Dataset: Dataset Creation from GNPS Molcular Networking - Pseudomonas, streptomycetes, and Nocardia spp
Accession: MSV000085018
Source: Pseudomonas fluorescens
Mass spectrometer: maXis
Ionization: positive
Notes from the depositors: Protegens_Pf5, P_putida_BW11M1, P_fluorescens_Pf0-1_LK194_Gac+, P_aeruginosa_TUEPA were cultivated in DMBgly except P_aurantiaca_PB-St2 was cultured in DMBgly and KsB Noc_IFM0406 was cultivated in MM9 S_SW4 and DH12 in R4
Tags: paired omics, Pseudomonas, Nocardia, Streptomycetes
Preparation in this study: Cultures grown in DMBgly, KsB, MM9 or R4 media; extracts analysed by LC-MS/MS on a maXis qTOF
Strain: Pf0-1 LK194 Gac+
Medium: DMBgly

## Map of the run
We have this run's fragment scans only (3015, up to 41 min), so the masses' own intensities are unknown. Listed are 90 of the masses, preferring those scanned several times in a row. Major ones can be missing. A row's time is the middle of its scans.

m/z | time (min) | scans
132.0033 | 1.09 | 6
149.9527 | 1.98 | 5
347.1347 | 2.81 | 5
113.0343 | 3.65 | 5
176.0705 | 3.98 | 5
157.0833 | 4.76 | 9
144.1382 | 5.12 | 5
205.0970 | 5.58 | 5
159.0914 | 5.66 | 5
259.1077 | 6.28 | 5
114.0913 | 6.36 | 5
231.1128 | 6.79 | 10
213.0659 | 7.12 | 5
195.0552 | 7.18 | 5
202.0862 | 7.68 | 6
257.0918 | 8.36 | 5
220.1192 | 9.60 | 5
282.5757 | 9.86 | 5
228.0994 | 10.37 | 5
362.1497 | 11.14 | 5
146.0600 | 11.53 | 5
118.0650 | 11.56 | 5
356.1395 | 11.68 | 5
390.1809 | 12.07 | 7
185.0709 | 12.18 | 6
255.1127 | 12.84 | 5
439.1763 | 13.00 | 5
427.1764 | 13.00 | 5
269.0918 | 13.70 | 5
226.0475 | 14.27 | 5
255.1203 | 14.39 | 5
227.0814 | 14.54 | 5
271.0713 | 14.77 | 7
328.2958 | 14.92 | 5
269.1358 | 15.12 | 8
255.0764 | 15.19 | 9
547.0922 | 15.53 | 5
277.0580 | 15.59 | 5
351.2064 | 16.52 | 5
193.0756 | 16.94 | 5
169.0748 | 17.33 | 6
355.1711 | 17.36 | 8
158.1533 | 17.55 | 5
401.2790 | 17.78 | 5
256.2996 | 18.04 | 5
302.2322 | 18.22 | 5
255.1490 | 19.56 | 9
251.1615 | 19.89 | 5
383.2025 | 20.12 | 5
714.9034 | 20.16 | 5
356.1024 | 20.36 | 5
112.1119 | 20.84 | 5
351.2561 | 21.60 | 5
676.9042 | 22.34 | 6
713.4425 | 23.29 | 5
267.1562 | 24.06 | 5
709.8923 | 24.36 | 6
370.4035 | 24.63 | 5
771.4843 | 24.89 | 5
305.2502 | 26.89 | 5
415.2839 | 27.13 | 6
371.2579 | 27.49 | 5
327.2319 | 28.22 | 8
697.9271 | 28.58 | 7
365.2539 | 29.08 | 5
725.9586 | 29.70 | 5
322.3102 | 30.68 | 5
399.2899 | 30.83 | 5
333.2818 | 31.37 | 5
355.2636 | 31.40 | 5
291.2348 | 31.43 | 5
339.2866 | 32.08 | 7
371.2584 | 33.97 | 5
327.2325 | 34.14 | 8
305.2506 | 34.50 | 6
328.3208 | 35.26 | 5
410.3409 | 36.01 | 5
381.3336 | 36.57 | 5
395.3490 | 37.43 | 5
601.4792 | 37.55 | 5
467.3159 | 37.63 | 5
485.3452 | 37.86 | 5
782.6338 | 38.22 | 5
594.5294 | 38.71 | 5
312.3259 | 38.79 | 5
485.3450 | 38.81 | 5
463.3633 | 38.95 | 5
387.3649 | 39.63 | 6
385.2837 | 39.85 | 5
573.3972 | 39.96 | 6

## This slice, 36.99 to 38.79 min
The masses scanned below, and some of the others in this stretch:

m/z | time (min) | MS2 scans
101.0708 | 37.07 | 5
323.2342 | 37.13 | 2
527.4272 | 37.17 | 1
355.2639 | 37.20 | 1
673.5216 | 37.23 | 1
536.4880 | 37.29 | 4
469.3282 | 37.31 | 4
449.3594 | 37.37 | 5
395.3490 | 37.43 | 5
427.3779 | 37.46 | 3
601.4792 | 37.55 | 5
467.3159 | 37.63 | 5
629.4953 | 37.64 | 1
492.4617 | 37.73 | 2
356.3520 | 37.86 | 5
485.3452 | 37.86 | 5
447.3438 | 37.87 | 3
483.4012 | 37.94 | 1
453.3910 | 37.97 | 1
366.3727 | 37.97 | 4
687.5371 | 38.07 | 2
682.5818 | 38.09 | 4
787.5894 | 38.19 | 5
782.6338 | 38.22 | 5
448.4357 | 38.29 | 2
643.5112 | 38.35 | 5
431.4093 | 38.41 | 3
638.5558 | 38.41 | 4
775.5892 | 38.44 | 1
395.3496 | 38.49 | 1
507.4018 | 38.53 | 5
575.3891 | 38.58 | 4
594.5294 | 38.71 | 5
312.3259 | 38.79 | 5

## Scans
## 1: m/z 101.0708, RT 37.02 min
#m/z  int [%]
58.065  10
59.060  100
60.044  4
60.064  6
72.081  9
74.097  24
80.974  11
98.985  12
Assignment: C4H9N2O+; most likely C4H8N2O as [M+H]+. No structure assigned. Estimated probability 0.95.
Fragment ions:
- 60.044 = C2H6NO+
- 59.060 = C2H7N2+
- 58.065 = C3H8N+

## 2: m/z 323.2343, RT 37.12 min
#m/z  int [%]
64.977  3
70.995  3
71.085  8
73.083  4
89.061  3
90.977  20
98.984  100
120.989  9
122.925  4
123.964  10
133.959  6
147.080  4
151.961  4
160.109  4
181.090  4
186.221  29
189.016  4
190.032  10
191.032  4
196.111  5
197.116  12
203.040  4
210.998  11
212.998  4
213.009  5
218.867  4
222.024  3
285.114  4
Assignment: Tentatively Bis(2-ethylhexyl) phosphate, CCCCC(CC)COP(=O)(O)OCC(CC)CCCC (C16H35O4P, [M+H]+). Estimated probability 0.59. Class: Organic phosphoric acids and derivatives.
Chance of each structure for C16H35O4P [M+H]+:
- Bis(2-ethylhexyl) phosphate, CCCCC(CC)COP(=O)(O)OCC(CC)CCCC (0.59)
- none of these (0.41)
Fragment ions:
- 98.984 = H4O4P+
- 71.085 = C5H11+

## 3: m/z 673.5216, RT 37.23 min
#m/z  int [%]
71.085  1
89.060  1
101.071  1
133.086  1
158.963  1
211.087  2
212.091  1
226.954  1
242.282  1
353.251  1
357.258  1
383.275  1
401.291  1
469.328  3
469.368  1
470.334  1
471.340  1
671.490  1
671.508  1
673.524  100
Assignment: Small ions: 133.086 C6H13O3+, 101.071 C4H9N2O+, 89.060 C4H9O2+, 71.085 C5H11+.

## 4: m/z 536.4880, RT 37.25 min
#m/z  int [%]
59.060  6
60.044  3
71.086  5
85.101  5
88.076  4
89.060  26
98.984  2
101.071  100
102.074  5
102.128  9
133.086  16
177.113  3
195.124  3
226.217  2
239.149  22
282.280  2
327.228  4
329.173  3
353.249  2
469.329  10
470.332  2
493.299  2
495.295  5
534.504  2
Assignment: Small ions: 133.086 C6H13O3+, 102.128 C6H16N+, 101.071 C4H9N2O+, 89.060 C4H9O2+, 71.086 C5H11+, 59.060 C2H7N2+.

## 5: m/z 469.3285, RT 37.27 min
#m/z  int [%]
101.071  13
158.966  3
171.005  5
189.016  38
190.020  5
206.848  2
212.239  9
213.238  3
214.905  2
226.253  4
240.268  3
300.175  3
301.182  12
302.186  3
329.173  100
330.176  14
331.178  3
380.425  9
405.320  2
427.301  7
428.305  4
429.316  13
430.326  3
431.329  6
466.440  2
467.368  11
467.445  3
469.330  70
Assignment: C28H46NaO4+; most likely C28H46O4 as [M+Na]+. No structure assigned. Estimated probability 0.80.
Chance of each structure for C28H46O4 [M+Na]+:
- Didecyl phthalate, CCCCCCCCCCOC(=O)c1ccccc1C(=O)OCCCCCCCCCC (0.19)
- bis(5-methyl-2-propan-2-ylhexyl) benzene-1,2-dicarboxylate, CC(C)CCC(COC(=O)c1ccccc1C(=O)OCC(CCC(C)C)C(C)C)C(C)C (0.05)
- bis(2-propylheptyl) benzene-1,2-dicarboxylate, CCCCCC(CCC)COC(=O)c1ccccc1C(=O)OCC(CCC)CCCCC (0.05)
- none of these (0.71)
Fragment ions:
- 469.330 = C28H46NaO4+ precursor
- 329.173 = C18H26NaO4+
- 301.182 = C19H25O3+
- 189.016 = C8H6NaO4+

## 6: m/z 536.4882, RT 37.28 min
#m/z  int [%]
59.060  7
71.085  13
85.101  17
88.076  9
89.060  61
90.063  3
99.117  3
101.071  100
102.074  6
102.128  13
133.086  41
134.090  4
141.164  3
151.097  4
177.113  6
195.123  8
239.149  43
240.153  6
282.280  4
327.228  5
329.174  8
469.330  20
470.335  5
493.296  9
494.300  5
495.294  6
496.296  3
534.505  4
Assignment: Small ions: 133.086 C6H13O3+, 102.128 C6H16N+, 101.071 C4H9N2O+, 89.060 C4H9O2+, 88.076 C4H10NO+, 85.101 C6H13+, 71.085 C5H11+, 59.060 C2H7N2+.

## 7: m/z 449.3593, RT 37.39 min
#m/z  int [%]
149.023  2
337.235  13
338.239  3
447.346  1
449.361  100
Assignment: C26H50NaO4+; most likely C26H50O4 as [M+Na]+. No structure assigned. Estimated probability 0.98.
Chance of each structure for C26H50O4 [M+Na]+:
- bis (2ethylhexyl) sebacate, CCCCC(CC)COC(=O)CCCCCCCCC(=O)OCC(CC)CCCC (0.19)
- Dioctyl sebacate, CCCCCCCCOC(=O)CCCCCCCCC(=O)OCCCCCCCC (0.10)
- bis(6-methylheptyl) decanedioate, CC(C)CCCCCOC(=O)CCCCCCCCC(=O)OCCCCCC(C)C (0.08)
- none of these (0.63)
Fragment ions:
- 449.361 = C26H50NaO4+ precursor
- 337.235 = C18H34NaO4+

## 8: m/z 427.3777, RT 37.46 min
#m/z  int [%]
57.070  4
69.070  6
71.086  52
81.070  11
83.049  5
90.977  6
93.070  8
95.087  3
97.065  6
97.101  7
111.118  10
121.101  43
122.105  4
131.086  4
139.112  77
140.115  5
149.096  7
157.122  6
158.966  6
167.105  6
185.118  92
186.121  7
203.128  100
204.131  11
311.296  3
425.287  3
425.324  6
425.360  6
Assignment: C26H51O4+; most likely C26H50O4 as [M+H]+. No structure assigned. Estimated probability 0.96.
Chance of each structure for C26H50O4 [M+H]+:
- bis (2ethylhexyl) sebacate, CCCCC(CC)COC(=O)CCCCCCCCC(=O)OCC(CC)CCCC (0.11)
- Dioctyl sebacate, CCCCCCCCOC(=O)CCCCCCCCC(=O)OCCCCCCCC (0.08)
- none of these (0.81)
Fragment ions:
- 203.128 = C10H19O4+
- 185.118 = C10H17O3+
- 157.122 = C9H17O2+
- 149.096 = C10H13O+
- 139.112 = C9H15O+
- 131.086 = C10H11+
- 121.101 = C9H13+
- 111.118 = C8H15+
- 97.101 = C7H13+
- 97.065 = C6H9O+
- 93.070 = C7H9+
- 83.049 = C5H7O+
- 81.070 = C6H9+
- 71.086 = C5H11+
- 69.070 = C5H9+
- 57.070 = C4H9+

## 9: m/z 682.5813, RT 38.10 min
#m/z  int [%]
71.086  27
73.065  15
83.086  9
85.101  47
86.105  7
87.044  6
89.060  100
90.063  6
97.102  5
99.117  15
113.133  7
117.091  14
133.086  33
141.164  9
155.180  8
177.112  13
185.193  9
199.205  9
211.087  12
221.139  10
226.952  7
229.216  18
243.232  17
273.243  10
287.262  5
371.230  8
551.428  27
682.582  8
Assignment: C37H80NO9+; most likely C37H76O9 as [M+NH4]+. No structure assigned. Estimated probability 0.97. Class: Organooxygen compounds.
Chance of each structure for C37H76O9 [M+NH4]+:
- CCCCCCCCCCCOCCOCCOCCOCCOCCOCCOCCOCCOCCCCCCCCCC (in silico) (0.12)
- none of these (0.88)
Fragment ions:
- 682.582 = C37H80NO9+ precursor
- 371.230 = C16H35O9+
- 273.243 = C16H33O3+
- 243.232 = C15H31O2+
- 229.216 = C14H29O2+
- 199.205 = C13H27O+
- 155.180 = C11H23+
- 141.164 = C10H21+
- 117.091 = C6H13O2+
- 113.133 = C8H17+
- 99.117 = C7H15+
- 97.102 = C7H13+
- 87.044 = C4H7O2+
- 85.101 = C6H13+
- 83.086 = C6H11+
- 73.065 = C4H9O+
- 71.086 = C5H11+

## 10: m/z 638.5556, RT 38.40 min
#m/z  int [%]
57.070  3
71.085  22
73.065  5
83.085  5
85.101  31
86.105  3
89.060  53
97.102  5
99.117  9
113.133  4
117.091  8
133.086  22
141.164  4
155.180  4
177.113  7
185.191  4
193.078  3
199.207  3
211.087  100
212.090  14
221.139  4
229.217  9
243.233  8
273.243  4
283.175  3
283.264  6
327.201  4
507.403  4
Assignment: C35H76NO8+; most likely C35H72O8 as [M+NH4]+. No structure assigned. Estimated probability 0.95.
Chance of each structure for C35H72O8 [M+NH4]+:
- CCCCCCCCCCCOCCOCCOCCOCCOCCOCCOCCOCCCCCCCCCC (in silico) (0.13)
- none of these (0.87)
Fragment ions:
- 283.264 = C18H35O2+
- 243.233 = C15H31O2+
- 229.217 = C14H29O2+
- 185.191 = C12H25O+
- 117.091 = C6H13O2+
- 113.133 = C8H17+
- 99.117 = C7H15+
- 97.102 = C7H13+
- 85.101 = C6H13+
- 83.085 = C6H11+
- 73.065 = C4H9O+
- 71.085 = C5H11+

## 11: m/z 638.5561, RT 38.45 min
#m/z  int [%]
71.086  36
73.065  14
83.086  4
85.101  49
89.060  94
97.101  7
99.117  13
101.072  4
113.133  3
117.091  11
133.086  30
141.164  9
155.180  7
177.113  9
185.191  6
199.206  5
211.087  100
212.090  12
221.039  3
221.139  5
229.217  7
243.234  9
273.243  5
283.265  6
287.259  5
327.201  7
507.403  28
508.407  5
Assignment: C35H76NO8+; most likely C35H72O8 as [M+NH4]+. No structure assigned. Estimated probability 0.95. Class: Organooxygen compounds.
Chance of each structure for C35H72O8 [M+NH4]+:
- CCCCCCCCCCCOCCOCCOCCOCCOCCOCCOCCOCCCCCCCCCC (in silico) (0.13)
- none of these (0.87)
Fragment ions:
- 327.201 = C14H31O8+
- 287.259 = C17H35O3+
- 283.265 = C18H35O2+
- 273.243 = C16H33O3+
- 229.217 = C14H29O2+
- 199.206 = C13H27O+
- 185.191 = C12H25O+
- 155.180 = C11H23+
- 141.164 = C10H21+
- 117.091 = C6H13O2+
- 99.117 = C7H15+
- 97.101 = C7H13+
- 85.101 = C6H13+
- 73.065 = C4H9O+
- 71.086 = C5H11+

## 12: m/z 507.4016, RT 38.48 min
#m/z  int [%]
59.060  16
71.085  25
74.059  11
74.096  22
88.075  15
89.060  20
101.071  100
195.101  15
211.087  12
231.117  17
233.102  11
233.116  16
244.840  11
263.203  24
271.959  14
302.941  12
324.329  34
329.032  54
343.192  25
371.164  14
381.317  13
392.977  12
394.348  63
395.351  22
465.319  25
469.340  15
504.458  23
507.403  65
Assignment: Small ions: 101.071 C4H9N2O+, 89.060 C4H9O2+, 88.075 C4H10NO+, 74.096 C4H12N+, 71.085 C5H11+, 59.060 C2H7N2+.

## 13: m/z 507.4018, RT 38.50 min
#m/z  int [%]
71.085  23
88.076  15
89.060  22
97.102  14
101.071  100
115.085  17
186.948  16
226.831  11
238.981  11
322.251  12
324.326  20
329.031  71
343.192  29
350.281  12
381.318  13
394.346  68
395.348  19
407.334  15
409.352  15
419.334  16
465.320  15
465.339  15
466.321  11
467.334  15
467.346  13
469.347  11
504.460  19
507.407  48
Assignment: Small ions: 101.071 C4H9N2O+, 97.102 C7H13+, 89.060 C4H9O2+, 88.076 C4H10NO+, 71.085 C5H11+.

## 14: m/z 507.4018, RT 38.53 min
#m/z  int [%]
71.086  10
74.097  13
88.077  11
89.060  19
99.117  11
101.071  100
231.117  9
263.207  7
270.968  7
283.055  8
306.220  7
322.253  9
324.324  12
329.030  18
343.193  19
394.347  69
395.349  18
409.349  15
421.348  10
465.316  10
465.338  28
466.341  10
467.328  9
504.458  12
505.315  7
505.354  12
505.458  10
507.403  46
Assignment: Small ions: 101.071 C4H9N2O+, 99.117 C7H15+, 89.060 C4H9O2+, 74.097 C4H12N+, 71.086 C5H11+.

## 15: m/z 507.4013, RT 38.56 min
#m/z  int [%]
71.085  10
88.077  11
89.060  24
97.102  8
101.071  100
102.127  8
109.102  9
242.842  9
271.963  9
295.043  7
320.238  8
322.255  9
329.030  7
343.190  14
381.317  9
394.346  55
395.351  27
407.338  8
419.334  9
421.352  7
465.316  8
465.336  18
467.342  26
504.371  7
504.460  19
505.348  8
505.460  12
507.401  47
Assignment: Small ions: 102.127 C6H16N+, 101.071 C4H9N2O+, 97.102 C7H13+, 89.060 C4H9O2+, 88.077 C4H10NO+, 71.085 C5H11+.

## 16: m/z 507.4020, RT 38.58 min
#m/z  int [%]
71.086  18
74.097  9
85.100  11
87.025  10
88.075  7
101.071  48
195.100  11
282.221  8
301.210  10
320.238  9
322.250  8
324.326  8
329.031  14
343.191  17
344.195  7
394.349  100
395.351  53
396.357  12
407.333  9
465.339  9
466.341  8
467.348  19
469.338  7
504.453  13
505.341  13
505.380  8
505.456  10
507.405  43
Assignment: Small ions: 101.071 C4H9N2O+, 74.097 C4H12N+, 71.086 C5H11+.

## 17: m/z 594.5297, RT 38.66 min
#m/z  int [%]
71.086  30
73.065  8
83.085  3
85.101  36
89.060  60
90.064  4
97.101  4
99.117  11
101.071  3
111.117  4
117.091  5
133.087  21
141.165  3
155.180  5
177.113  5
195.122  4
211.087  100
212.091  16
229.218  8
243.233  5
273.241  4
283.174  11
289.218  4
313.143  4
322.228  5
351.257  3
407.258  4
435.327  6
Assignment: C33H72NO7+; most likely C33H68O7 as [M+NH4]+. No structure assigned. Estimated probability 0.94.
Chance of each structure for C33H68O7 [M+NH4]+:
- CCCCCCCCCCCOCCOCCOCCOCCOCCOCCOCCCCCCCCCC (in silico) (0.12)
- none of these (0.88)
Fragment ions:
- 283.174 = C12H27O7+
- 243.233 = C15H31O2+
- 229.218 = C14H29O2+
- 155.180 = C11H23+
- 117.091 = C6H13O2+
- 99.117 = C7H15+
- 85.101 = C6H13+
- 73.065 = C4H9O+
- 71.086 = C5H11+

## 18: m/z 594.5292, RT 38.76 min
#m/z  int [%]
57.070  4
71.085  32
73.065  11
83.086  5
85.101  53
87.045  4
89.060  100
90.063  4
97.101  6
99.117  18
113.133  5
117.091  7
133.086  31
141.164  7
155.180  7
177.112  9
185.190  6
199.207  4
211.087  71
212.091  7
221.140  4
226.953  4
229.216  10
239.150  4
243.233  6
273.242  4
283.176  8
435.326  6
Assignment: C33H72NO7+; most likely C33H68O7 as [M+NH4]+. No structure assigned. Estimated probability 0.96.
Chance of each structure for C33H68O7 [M+NH4]+:
- CCCCCCCCCCCOCCOCCOCCOCCOCCOCCOCCCCCCCCCC (in silico) (0.12)
- none of these (0.88)
Fragment ions:
- 283.176 = C12H27O7+
- 243.233 = C15H31O2+
- 239.150 = C10H23O6+
- 229.216 = C14H29O2+
- 199.207 = C13H27O+
- 185.190 = C12H25O+
- 155.180 = C11H23+
- 141.164 = C10H21+
- 117.091 = C6H13O2+
- 113.133 = C8H17+
- 99.117 = C7H15+
- 97.101 = C7H13+
- 85.101 = C6H13+
- 83.086 = C6H11+
- 73.065 = C4H9O+
- 71.085 = C5H11+

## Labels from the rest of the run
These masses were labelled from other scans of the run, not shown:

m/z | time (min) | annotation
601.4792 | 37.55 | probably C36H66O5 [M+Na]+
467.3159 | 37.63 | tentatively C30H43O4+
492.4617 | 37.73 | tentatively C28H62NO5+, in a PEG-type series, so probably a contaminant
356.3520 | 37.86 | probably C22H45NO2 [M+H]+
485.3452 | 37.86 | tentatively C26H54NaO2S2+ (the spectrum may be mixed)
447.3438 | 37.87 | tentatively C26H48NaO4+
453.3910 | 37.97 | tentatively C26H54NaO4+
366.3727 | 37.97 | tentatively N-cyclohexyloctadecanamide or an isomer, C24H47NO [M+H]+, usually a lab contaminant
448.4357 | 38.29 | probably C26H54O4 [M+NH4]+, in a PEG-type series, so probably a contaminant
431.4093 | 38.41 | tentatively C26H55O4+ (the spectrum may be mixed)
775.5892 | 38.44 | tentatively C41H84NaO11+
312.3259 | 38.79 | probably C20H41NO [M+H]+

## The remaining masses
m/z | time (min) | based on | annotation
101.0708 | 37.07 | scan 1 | probably C4H8N2O [M+H]+
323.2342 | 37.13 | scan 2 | tentatively Bis(2-ethylhexyl) phosphate, C16H35O4P [M+H]+, usually a lab contaminant
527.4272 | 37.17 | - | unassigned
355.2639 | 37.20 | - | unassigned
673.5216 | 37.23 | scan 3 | unassigned
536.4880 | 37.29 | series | probably a PEG-type polymer or detergent, in a series with steps of C2H4O
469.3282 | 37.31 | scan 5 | probably C28H46O4 [M+Na]+
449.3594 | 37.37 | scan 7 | probably C26H50O4 [M+Na]+
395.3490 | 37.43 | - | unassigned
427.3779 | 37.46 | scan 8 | probably C26H50O4 [M+H]+
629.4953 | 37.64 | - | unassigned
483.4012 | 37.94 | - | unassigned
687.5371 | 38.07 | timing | probably [M+Na]+ of the molecule that gives 682.5818 (C37H76O9)
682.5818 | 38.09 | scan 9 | probably C37H76O9 [M+NH4]+
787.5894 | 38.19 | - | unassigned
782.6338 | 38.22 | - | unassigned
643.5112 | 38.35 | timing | probably [M+Na]+ of the molecule that gives 638.5558 (C35H72O8)
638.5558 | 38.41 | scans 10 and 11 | probably C35H72O8 [M+NH4]+
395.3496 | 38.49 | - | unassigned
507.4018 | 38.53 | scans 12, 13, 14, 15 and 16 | unassigned
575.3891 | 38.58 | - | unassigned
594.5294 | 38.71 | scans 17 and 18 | probably C33H68O7 [M+NH4]+

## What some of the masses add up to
- At 38.09 min, 2 masses probably come from one molecule, C37H76O9: 682.5818 [M+NH4]+ and 687.5371 [M+Na]+.
- At 38.41 min, 2 masses probably come from one molecule, C35H72O8: 638.5558 [M+NH4]+ and 643.5112 [M+Na]+.